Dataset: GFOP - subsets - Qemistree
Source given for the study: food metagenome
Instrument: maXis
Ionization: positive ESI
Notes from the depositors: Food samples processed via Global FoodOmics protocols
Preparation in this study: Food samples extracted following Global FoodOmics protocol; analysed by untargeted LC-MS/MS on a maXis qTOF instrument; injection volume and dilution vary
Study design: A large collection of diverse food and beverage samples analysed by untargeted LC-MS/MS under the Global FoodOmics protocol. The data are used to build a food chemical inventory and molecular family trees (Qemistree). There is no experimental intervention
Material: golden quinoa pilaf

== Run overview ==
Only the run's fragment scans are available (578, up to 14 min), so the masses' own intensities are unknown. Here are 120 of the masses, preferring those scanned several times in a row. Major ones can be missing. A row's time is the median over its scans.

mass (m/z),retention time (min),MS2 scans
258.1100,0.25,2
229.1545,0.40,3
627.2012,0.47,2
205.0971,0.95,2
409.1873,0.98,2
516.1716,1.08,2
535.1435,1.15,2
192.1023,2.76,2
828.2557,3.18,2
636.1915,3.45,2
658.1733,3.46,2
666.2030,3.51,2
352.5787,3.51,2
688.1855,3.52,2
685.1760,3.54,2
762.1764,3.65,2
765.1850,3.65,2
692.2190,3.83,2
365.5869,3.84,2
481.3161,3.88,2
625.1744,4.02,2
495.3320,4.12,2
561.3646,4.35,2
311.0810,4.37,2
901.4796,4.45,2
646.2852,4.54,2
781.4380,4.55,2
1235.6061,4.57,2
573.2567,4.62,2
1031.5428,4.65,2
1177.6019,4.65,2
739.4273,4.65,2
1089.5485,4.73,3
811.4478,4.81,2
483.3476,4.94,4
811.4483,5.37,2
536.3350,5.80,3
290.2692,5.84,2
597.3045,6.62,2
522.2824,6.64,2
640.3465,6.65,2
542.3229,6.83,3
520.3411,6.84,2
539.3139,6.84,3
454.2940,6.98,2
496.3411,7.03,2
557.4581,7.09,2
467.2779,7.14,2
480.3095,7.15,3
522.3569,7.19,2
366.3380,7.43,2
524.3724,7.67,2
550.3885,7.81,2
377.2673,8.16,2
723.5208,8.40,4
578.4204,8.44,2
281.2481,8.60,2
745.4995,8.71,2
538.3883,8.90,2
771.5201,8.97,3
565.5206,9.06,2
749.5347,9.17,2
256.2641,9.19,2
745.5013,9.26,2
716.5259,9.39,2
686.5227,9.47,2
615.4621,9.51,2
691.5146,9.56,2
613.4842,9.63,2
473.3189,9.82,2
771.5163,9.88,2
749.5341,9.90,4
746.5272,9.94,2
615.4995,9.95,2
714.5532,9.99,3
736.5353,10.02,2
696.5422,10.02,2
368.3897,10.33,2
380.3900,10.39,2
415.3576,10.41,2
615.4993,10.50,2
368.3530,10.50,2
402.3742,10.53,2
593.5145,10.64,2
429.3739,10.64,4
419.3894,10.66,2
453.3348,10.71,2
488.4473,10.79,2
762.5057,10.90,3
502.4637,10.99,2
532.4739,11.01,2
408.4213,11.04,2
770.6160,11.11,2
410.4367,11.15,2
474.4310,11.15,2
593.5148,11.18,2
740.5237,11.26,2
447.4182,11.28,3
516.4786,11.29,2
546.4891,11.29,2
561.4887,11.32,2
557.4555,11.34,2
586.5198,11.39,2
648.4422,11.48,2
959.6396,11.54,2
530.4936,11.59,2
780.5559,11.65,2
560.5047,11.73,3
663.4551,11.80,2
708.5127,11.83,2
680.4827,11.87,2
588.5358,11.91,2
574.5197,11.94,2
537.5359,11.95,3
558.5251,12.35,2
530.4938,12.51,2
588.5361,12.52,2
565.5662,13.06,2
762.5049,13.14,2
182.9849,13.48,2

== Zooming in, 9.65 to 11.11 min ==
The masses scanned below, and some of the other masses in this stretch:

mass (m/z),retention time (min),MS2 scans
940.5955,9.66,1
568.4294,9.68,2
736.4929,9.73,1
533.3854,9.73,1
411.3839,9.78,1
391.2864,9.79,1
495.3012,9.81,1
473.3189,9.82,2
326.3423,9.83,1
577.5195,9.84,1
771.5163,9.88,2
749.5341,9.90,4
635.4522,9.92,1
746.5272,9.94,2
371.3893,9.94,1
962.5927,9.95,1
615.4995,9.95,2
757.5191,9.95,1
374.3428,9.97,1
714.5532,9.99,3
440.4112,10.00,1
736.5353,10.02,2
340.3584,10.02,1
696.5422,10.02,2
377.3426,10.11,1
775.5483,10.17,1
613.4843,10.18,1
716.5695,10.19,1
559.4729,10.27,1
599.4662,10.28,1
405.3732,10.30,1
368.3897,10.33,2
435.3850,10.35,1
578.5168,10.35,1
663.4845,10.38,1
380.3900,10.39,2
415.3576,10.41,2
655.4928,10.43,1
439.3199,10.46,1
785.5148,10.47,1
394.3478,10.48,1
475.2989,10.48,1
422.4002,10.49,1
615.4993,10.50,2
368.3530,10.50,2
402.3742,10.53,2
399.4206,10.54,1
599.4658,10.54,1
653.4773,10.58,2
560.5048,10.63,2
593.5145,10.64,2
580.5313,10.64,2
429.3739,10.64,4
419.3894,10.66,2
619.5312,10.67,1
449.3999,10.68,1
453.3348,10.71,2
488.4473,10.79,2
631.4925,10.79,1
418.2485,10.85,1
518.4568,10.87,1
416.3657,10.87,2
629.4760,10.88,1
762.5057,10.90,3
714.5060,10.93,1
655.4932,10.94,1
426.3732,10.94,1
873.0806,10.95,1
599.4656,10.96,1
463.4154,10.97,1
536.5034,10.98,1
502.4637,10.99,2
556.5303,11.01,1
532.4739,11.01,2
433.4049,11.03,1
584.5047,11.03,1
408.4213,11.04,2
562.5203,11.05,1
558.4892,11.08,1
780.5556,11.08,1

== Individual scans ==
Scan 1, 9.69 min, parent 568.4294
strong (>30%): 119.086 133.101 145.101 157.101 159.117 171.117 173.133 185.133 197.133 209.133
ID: Formula candidates: C36H59NO2P+, score 0.11. By mass alone: 173.133 C13H17+, 171.117 C13H15+, 159.117 C12H15+, 157.101 C12H13+, 145.101 C11H13+, 133.101 C10H13+, 119.086 C9H11+.

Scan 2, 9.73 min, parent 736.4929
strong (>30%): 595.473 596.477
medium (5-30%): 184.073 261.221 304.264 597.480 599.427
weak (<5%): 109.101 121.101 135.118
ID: Composition C41H71NO8P+; not identified further. Confidence 1.00. Class: Glycerophospholipids.
Peak formulas, by exact mass:
- 121.101 C9H13+
- 135.118 C10H15+
- 184.073 C5H15NO4P+
- 261.221 C18H29O+
- 304.264 C20H34NO+
- 595.473 C39H63O4+

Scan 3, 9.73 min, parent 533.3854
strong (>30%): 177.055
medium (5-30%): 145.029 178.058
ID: Likely COc1cc(C=CC(=O)OCCCCCCCCCCCCCCCCCCCCCC(=O)O)ccc1O or a close isomer (C32H52O6, [M+H]+). Confidence 0.71. Class: Cinnamic acids and derivatives.
Peak formulas, by exact mass:
- 145.029 C9H5O2+
- 177.055 C10H9O3+

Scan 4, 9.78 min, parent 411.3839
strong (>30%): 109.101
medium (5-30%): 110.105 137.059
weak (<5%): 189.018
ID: Composition C26H51O3+; not identified further. This scan alone may not settle the call. Confidence 0.98.
Peak formulas, by exact mass:
- 109.101 C8H13+

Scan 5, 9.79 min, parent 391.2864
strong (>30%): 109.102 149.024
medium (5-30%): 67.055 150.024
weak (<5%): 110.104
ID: Tentative composition C24H39O4+. Confidence 0.78. Class: Benzene and substituted derivatives.
Chance of each structure for C24H40O5 [M+H-H2O]+:
- Butaprost, CCCC1(C(O)CC=CC2C(O)CC(=O)C2CCCCCCC(=O)OC)CCC1, p=0.27
- none of these, p=0.73
Peak formulas, by exact mass:
- 67.055 C5H7+
- 109.102 C8H13+
- 149.024 C8H5O3+

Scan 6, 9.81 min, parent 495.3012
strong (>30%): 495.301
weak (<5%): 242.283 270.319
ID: Tentative composition C33H39N2O2+. This scan alone may not settle the call.

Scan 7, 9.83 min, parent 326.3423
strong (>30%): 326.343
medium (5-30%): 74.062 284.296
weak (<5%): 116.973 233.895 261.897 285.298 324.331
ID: Composition C21H44NO+; not identified further. This scan alone may not settle the call.

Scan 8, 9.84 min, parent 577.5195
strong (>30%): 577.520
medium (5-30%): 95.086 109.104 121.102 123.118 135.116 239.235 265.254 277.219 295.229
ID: Composition C37H69O4+; not identified further.

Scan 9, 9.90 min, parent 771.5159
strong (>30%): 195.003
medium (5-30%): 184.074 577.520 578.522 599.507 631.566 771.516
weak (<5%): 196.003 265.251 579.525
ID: Tentative composition C40H77NaO10P+.
Peak formulas, by exact mass:
- 195.003 C3H9NaO6P+
- 599.507 C39H67O4+
- 631.566 C39H76NaO4+
- 771.516 precursor

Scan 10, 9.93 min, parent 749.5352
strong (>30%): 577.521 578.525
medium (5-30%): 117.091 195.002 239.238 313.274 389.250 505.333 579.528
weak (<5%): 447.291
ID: Tentative composition C40H78O10P+.
Peak formulas, by exact mass:
- 117.091 C6H13O2+
- 239.238 C16H31O+
- 313.274 C19H37O3+
- 389.250 C27H33O2+
- 577.521 C37H69O4+

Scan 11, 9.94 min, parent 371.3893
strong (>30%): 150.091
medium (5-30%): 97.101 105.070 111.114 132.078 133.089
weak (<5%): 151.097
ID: Composition C24H51O2+; not identified further. This scan alone may not settle the call. Some main peaks are unassigned, so the spectrum may be mixed.

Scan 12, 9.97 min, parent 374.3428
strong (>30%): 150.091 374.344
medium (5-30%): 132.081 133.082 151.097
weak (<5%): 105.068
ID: Tentative composition C25H44NO+. Another ion of the same compound would help confirm this. Confidence 0.60.
Peak formulas, by exact mass:
- 132.081 C9H10N+
- 150.091 C9H12NO+
- 374.344 precursor

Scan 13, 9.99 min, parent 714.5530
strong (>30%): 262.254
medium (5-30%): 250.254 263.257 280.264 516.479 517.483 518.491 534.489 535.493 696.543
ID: Tentatively the lipid HexCer 34:2;O3 (C40H75NO9, [M+H]+). Confidence 0.53.
Peak formulas, by exact mass:
- 250.254 C17H32N+
- 262.254 C18H32N+
- 280.264 C18H34NO+
- 516.479 C34H62NO2+
- 518.491 C34H64NO2+
- 534.489 C34H64NO3+
- 696.543 C40H74NO8+ loss of H2O

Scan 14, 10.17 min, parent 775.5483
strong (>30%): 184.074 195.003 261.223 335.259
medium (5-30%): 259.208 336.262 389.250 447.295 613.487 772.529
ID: Unassigned.

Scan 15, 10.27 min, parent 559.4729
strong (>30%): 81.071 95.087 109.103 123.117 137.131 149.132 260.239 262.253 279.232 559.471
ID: By mass alone: 149.132 C11H17+, 123.117 C9H15+.

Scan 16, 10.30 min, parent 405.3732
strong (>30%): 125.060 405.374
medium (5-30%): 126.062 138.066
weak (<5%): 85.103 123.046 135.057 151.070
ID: By mass alone: 138.066 C6H8N3O+, 125.060 C7H9O2+.

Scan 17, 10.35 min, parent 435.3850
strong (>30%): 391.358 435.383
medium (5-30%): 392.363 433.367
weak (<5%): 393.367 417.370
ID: Tentative composition C28H51O3+. Confidence 0.73.
Peak formulas, by exact mass:
- 391.358 C26H47O2+ loss of C2H4O
- 435.383 precursor

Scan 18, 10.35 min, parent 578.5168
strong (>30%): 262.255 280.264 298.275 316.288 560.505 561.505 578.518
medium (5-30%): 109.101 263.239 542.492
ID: Composition C36H68NO4+; not identified further. Confidence 1.00.
Peak formulas, by exact mass:
- 109.101 C8H13+
- 280.264 C18H34NO+
- 298.275 C18H36NO2+
- 542.492 C36H64NO2+ loss of 2 H2O
- 560.505 C36H66NO3+ loss of H2O
- 578.518 precursor

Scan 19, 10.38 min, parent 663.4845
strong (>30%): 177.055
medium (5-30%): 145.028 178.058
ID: Composition C39H67O8+; not identified further. Confidence 0.99. Class: Cinnamic acids and derivatives.
Peak formulas, by exact mass:
- 145.028 C9H5O2+
- 177.055 C10H9O3+

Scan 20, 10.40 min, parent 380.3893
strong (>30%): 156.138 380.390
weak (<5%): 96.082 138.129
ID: Composition C25H50NO+; not identified further. Confidence 0.99.
Peak formulas, by exact mass:
- 138.129 C9H16N+
- 156.138 C9H18NO+
- 380.390 precursor

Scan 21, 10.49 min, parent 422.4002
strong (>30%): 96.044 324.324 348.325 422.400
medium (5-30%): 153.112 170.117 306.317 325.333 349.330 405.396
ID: Tentative composition C27H52NO2+. Confidence 0.65.
Peak formulas, by exact mass:
- 96.044 C5H6NO+
- 170.117 C9H16NO2+
- 306.317 C21H40N+
- 348.325 C23H42NO+ loss of C4H10O
- 422.400 precursor

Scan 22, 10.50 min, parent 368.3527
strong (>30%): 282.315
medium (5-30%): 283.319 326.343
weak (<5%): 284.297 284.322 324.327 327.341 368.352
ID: Composition C23H46NO2+; not identified further. Confidence 0.99.
Peak formulas, by exact mass:
- 282.315 C19H40N+ loss of C4H6O2
- 326.343 C21H44NO+ loss of C2H2O
- 368.352 precursor

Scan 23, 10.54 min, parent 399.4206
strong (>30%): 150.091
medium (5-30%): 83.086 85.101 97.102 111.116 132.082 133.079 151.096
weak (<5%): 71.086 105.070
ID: Composition C26H55O2+; not identified further. This scan alone may not settle the call. Some main peaks are unassigned, so the spectrum may be mixed.

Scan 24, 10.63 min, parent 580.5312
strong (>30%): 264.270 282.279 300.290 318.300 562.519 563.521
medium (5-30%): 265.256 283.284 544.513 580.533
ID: C36H70NO4+; most likely C36H69NO4 as [M+H]+. No structure assigned. Confidence 0.99.
Peak formulas, by exact mass:
- 264.270 C18H34N+
- 282.279 C18H36NO+
- 300.290 C18H38NO2+
- 318.300 C18H40NO3+
- 562.519 C36H68NO3+ loss of H2O
- 580.533 precursor

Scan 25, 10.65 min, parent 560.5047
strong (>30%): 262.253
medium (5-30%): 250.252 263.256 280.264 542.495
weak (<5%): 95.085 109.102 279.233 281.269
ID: C36H66NO3+; most likely C36H65NO3 as [M+H]+. No structure assigned. Confidence 0.96.
Peak formulas, by exact mass:
- 262.253 C18H32N+
- 280.264 C18H34NO+
- 542.495 C36H64NO2+ loss of H2O

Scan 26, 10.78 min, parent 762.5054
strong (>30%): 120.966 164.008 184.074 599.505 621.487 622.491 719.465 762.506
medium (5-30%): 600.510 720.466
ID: Composition C41H74NNaO8P+; not identified further. Confidence 0.95. Class: Glycerophospholipids.
Peak formulas, by exact mass:
- 164.008 C2H8NNaO4P+
- 599.505 C39H67O4+
- 719.465 C39H69NaO8P+ loss of C2H5N
- 762.506 precursor

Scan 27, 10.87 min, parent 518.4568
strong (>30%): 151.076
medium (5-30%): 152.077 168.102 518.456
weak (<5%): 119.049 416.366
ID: C33H60NO3+; most likely C33H59NO3 as [M+H]+. No structure assigned. Confidence 1.00.
Chance of each structure for C33H59NO3 [M+H]+:
- CCCCCCCCCCCCCCCCCCCCCCCC(=O)NCCc1ccc(O)c(OC)c1 (in silico), p=0.10
- none of these, p=0.90
Peak formulas, by exact mass:
- 151.076 C9H11O2+
- 168.102 C9H14NO2+
- 518.456 precursor

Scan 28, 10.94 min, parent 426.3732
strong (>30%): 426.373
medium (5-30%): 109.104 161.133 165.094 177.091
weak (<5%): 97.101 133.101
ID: By mass alone: 161.133 C12H17+, 133.101 C10H13+, 97.101 C7H13+.

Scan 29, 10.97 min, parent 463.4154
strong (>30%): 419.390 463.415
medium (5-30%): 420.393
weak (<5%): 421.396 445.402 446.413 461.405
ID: Formula candidates: C30H55O3+, score 0.88. Top candidate: [M+H]+ of C30H54O3.

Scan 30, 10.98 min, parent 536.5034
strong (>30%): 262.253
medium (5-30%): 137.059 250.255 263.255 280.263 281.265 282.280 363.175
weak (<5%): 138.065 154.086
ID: C34H66NO3+; most likely C34H65NO3 as [M+H]+. No structure assigned. This scan alone may not settle the call. Confidence 0.80.
Peak formulas, by exact mass:
- 154.086 C8H12NO2+
- 262.253 C18H32N+
- 280.263 C18H34NO+
- 282.280 C18H36NO+

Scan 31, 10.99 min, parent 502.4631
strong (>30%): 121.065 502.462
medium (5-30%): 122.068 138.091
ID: Likely N-[2-(4-hydroxyphenyl)ethyl]pentacosanamide, CCCCCCCCCCCCCCCCCCCCCCCCC(=O)NCCc1ccc(O)cc1 or a close isomer (C33H59NO2, [M+H]+). Confidence 0.80. Class: Phenols.
Chance of each structure for C33H59NO2 [M+H]+:
- N-[2-(4-hydroxyphenyl)ethyl]pentacosanamide, CCCCCCCCCCCCCCCCCCCCCCCCC(=O)NCCc1ccc(O)cc1, p=0.39
- none of these, p=0.61
Peak formulas, by exact mass:
- 121.065 C8H9O+
- 138.091 C8H12NO+
- 502.462 precursor

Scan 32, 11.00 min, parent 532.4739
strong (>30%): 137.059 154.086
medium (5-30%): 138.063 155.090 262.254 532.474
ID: C34H61NO3, [M+H]+, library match (level 2). SMILES CCCCCCCCCCCCCCCCCCCCCCCCCC(=O)NCCc1ccc(O)c(O)c1 Branching and double-bond position are not determined by this spectrum.
Peak formulas, by exact mass:
- 137.059 C8H9O2+
- 154.086 C8H12NO2+
- 532.474 precursor

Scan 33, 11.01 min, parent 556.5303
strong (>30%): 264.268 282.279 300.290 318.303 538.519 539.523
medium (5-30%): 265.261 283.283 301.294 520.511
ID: Likely the lipid Cer 34:0;O3 (C34H69NO4, [M+H]+). Confidence 0.80.
Peak formulas, by exact mass:
- 264.268 C18H34N+
- 282.279 C18H36NO+
- 300.290 C18H38NO2+
- 520.511 C34H66NO2+ loss of 2 H2O
- 538.519 C34H68NO3+ loss of H2O

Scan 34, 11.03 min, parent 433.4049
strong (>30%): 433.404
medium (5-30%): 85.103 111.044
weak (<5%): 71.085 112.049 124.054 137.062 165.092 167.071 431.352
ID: By mass alone: 167.071 C9H11O3+, 111.044 C6H7O2+, 71.085 C5H11+.

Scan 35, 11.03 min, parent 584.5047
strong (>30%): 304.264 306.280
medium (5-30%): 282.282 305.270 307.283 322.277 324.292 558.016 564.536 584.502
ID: Likely the lipid Cer 36:3;O2 (C36H67NO3, [M+Na]+). Another ion of the same compound would help confirm this. Confidence 0.71.
Peak formulas, by exact mass:
- 304.264 C20H34NO+
- 306.280 C20H36NO+
- 584.502 precursor

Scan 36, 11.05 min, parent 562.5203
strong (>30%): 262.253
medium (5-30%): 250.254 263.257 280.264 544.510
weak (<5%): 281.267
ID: Likely the lipid Cer 36:3;O2 (C36H67NO3, [M+H]+). Confidence 0.78.
Peak formulas, by exact mass:
- 250.254 C17H32N+
- 262.253 C18H32N+
- 280.264 C18H34NO+
- 544.510 C36H66NO2+ loss of H2O

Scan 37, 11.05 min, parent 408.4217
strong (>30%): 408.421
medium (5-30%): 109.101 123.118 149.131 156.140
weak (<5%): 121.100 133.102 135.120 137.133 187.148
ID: Tentative composition C27H54NO+. This scan alone may not settle the call.

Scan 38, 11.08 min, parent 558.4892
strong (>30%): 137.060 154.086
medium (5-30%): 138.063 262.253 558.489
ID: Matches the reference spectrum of FA 28:1 amide of dopamine: C36H63NO3, ion [M+H]+. (N-acyl amide).
Peak formulas, by exact mass:
- 137.060 C8H9O2+
- 154.086 C8H12NO2+
- 558.489 precursor

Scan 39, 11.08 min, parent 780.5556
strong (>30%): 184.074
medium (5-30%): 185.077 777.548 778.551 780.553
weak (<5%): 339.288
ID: [M+H]+ of PC 36:5, C44H78NO8P (rule-based lipid annotation).
Peak formulas, by exact mass:
- 184.074 C5H15NO4P+
- 780.553 precursor

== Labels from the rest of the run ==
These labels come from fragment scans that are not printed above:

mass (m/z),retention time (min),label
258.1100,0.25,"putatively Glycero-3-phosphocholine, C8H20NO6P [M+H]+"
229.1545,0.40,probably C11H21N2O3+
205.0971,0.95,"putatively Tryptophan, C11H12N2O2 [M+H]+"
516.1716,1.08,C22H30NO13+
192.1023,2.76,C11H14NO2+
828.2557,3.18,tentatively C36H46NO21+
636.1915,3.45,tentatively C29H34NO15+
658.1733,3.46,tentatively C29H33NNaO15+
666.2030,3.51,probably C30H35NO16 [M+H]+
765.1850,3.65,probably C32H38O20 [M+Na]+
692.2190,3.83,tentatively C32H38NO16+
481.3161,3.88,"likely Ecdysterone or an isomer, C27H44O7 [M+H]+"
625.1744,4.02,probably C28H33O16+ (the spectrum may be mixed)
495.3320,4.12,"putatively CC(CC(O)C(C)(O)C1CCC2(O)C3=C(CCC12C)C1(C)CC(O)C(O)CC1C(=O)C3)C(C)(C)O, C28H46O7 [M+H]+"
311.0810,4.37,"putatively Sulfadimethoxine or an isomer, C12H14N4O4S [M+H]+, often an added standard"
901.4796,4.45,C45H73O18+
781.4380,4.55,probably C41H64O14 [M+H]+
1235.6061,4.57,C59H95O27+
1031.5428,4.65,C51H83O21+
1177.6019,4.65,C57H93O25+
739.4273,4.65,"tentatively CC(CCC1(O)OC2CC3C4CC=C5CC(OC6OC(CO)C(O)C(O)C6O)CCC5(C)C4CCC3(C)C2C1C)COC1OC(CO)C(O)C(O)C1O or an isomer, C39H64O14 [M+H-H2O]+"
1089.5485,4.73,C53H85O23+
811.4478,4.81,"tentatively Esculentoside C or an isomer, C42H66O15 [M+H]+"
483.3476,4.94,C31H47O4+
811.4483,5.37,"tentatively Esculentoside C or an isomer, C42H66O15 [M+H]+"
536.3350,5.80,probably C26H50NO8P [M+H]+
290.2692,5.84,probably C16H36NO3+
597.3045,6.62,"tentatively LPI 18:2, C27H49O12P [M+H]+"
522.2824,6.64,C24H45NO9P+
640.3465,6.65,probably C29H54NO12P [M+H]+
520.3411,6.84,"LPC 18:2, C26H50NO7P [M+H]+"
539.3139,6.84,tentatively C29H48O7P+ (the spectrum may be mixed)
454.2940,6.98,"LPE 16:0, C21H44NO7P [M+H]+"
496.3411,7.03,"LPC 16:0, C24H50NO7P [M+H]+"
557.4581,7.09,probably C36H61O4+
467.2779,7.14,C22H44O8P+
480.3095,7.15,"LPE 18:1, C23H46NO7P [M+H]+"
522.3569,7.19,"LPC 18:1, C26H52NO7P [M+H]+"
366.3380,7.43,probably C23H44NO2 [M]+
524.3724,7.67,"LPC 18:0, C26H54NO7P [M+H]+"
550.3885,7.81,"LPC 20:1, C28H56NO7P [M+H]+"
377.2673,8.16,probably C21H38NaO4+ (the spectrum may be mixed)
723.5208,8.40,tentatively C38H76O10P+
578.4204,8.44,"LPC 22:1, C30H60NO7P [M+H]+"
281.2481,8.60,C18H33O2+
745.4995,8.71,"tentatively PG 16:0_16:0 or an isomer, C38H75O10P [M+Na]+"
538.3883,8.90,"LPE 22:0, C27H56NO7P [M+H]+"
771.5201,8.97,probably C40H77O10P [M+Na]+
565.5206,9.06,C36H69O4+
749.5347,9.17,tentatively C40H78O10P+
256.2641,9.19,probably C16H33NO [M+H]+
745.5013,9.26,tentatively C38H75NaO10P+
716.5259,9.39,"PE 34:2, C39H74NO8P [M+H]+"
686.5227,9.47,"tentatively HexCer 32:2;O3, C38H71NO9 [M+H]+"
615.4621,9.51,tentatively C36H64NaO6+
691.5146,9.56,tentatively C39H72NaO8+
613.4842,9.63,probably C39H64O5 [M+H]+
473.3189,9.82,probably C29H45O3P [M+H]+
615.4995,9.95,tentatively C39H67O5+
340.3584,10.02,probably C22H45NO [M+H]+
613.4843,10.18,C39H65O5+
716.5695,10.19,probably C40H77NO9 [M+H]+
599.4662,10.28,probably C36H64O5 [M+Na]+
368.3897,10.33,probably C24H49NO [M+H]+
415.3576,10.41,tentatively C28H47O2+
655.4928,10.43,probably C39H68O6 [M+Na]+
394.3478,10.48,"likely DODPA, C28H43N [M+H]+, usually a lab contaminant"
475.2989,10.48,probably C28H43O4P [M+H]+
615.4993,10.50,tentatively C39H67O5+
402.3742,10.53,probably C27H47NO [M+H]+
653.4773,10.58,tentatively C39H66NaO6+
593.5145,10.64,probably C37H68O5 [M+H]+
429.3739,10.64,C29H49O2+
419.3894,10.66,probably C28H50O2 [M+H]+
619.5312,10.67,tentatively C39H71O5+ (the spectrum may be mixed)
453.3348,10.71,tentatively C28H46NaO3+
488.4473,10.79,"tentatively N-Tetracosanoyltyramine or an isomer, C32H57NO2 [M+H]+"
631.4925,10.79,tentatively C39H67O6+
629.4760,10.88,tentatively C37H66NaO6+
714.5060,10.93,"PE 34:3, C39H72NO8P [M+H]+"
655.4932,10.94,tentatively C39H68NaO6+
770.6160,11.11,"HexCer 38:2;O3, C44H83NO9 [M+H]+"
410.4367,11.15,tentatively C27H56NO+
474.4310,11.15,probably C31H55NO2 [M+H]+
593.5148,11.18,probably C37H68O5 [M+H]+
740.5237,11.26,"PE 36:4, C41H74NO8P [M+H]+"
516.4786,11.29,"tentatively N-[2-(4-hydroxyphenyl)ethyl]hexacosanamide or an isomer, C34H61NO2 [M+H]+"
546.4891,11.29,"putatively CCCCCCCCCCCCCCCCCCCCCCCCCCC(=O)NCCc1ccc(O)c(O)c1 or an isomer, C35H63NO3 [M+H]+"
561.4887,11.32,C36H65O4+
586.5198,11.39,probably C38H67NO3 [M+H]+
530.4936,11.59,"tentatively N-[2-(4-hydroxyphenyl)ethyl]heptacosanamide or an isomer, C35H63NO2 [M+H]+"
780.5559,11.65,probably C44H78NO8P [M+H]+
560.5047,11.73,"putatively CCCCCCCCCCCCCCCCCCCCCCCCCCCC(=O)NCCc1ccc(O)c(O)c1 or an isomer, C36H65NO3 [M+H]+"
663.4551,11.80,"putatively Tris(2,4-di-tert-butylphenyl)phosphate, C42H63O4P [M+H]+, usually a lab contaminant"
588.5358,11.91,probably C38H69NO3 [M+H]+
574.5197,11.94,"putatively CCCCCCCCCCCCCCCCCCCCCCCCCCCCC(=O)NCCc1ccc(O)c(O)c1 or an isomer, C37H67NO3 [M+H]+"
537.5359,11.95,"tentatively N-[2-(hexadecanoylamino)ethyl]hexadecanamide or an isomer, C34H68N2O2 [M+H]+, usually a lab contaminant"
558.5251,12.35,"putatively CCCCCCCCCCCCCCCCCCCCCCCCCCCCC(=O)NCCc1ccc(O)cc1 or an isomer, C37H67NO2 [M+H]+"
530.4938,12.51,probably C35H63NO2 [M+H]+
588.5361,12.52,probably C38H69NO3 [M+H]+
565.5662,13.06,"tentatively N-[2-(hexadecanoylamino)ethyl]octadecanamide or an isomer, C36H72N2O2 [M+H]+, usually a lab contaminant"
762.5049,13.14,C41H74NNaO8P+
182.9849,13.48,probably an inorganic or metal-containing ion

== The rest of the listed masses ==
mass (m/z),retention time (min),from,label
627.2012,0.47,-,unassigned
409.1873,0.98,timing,probably [2M+H]+ of the molecule that gives 205.0971 (putatively Tryptophan)
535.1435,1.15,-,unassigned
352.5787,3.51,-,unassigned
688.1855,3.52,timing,probably [M+Na]+ of the molecule that gives 666.2030 (C30H35NO16)
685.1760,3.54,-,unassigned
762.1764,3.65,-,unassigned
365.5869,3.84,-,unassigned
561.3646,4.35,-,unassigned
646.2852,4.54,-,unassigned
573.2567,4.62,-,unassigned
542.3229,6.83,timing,probably [M+Na]+ of the molecule that gives 520.3411 (LPC 18:2)
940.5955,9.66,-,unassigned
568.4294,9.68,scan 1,unassigned
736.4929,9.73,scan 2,C41H71NO8P+
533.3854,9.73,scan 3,"likely COc1cc(C=CC(=O)OCCCCCCCCCCCCCCCCCCCCCC(=O)O)ccc1O or an isomer, C32H52O6 [M+H]+"
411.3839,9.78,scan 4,probably C26H51O3+
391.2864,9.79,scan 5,tentatively C24H39O4+
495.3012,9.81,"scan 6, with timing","tentatively C33H39N2O2+, though it may just be [M+Na]+ of the molecule that gives 473.3189 (C29H45O3P)"
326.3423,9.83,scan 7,probably C21H44NO+
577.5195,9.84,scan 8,probably C37H69O4+
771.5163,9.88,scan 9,tentatively C40H77NaO10P+
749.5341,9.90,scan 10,tentatively C40H78O10P+
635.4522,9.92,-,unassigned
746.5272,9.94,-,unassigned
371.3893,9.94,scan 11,probably C24H51O2+ (the spectrum may be mixed)
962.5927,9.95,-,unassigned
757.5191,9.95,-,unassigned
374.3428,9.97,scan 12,tentatively C25H44NO+
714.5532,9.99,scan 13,"tentatively HexCer 34:2;O3, C40H75NO9 [M+H]+"
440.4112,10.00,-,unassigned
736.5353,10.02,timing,probably [M+Na]+ of the molecule that gives 714.5532 (tentatively HexCer 34:2;O3)
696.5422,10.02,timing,probably [M+H-H2O]+ of the molecule that gives 714.5532 (tentatively HexCer 34:2;O3)
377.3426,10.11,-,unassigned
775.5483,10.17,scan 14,unassigned
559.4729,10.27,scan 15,unassigned
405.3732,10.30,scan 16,unassigned
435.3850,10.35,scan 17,tentatively C28H51O3+
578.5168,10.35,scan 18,C36H68NO4+
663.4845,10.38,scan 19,C39H67O8+
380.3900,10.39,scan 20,C25H50NO+
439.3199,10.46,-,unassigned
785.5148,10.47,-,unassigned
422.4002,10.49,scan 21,tentatively C27H52NO2+
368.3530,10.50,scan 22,C23H46NO2+
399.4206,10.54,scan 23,probably C26H55O2+ (the spectrum may be mixed)
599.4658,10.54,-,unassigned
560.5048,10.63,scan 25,probably C36H65NO3 [M+H]+
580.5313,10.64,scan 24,probably C36H69NO4 [M+H]+
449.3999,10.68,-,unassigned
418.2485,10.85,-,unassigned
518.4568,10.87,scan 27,probably C33H59NO3 [M+H]+
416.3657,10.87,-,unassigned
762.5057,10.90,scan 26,C41H74NNaO8P+
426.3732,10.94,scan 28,unassigned
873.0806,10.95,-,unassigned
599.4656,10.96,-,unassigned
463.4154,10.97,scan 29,unassigned
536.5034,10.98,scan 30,probably C34H65NO3 [M+H]+
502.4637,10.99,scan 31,"likely N-[2-(4-hydroxyphenyl)ethyl]pentacosanamide or an isomer, C33H59NO2 [M+H]+"
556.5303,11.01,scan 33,"likely Cer 34:0;O3, C34H69NO4 [M+H]+"
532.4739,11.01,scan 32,"putatively CCCCCCCCCCCCCCCCCCCCCCCCCC(=O)NCCc1ccc(O)c(O)c1 or an isomer, C34H61NO3 [M+H]+"
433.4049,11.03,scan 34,unassigned
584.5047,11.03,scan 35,"likely Cer 36:3;O2, C36H67NO3 [M+Na]+"
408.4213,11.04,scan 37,tentatively C27H54NO+
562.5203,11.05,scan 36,"likely Cer 36:3;O2, C36H67NO3 [M+H]+"
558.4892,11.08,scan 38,"putatively FA 28:1 amide of dopamine, C36H63NO3 [M+H]+"
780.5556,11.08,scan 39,"PC 36:5, C44H78NO8P [M+H]+"
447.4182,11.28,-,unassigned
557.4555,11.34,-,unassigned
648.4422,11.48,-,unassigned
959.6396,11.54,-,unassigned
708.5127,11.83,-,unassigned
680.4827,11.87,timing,"probably [M+NH4]+ of the molecule that gives 663.4551 (putatively Tris(2,4-di-tert-butylphenyl)phosphate), usually a lab contaminant"

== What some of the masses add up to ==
- At 0.95 min, 2 masses probably come from one molecule, putatively Tryptophan (C11H12N2O2): 205.0971 [M+H]+ and 409.1873 [2M+H]+.
- At 3.51 min, 2 masses probably come from one molecule, C30H35NO16: 666.2030 [M+H]+ and 688.1855 [M+Na]+.
- At 6.84 min, 2 masses probably come from one molecule, LPC 18:2 (C26H50NO7P): 520.3411 [M+H]+ and 542.3229 [M+Na]+.
- At 9.99 min, 3 masses probably come from one molecule, tentatively HexCer 34:2;O3 (C40H75NO9): 714.5532 [M+H]+, 736.5353 [M+Na]+ and 696.5422 [M+H-H2O]+.
- At 11.80 min, 2 masses probably come from one molecule, putatively Tris(2,4-di-tert-butylphenyl)phosphate (C42H63O4P), usually a lab contaminant: 663.4551 [M+H]+ and 680.4827 [M+NH4]+.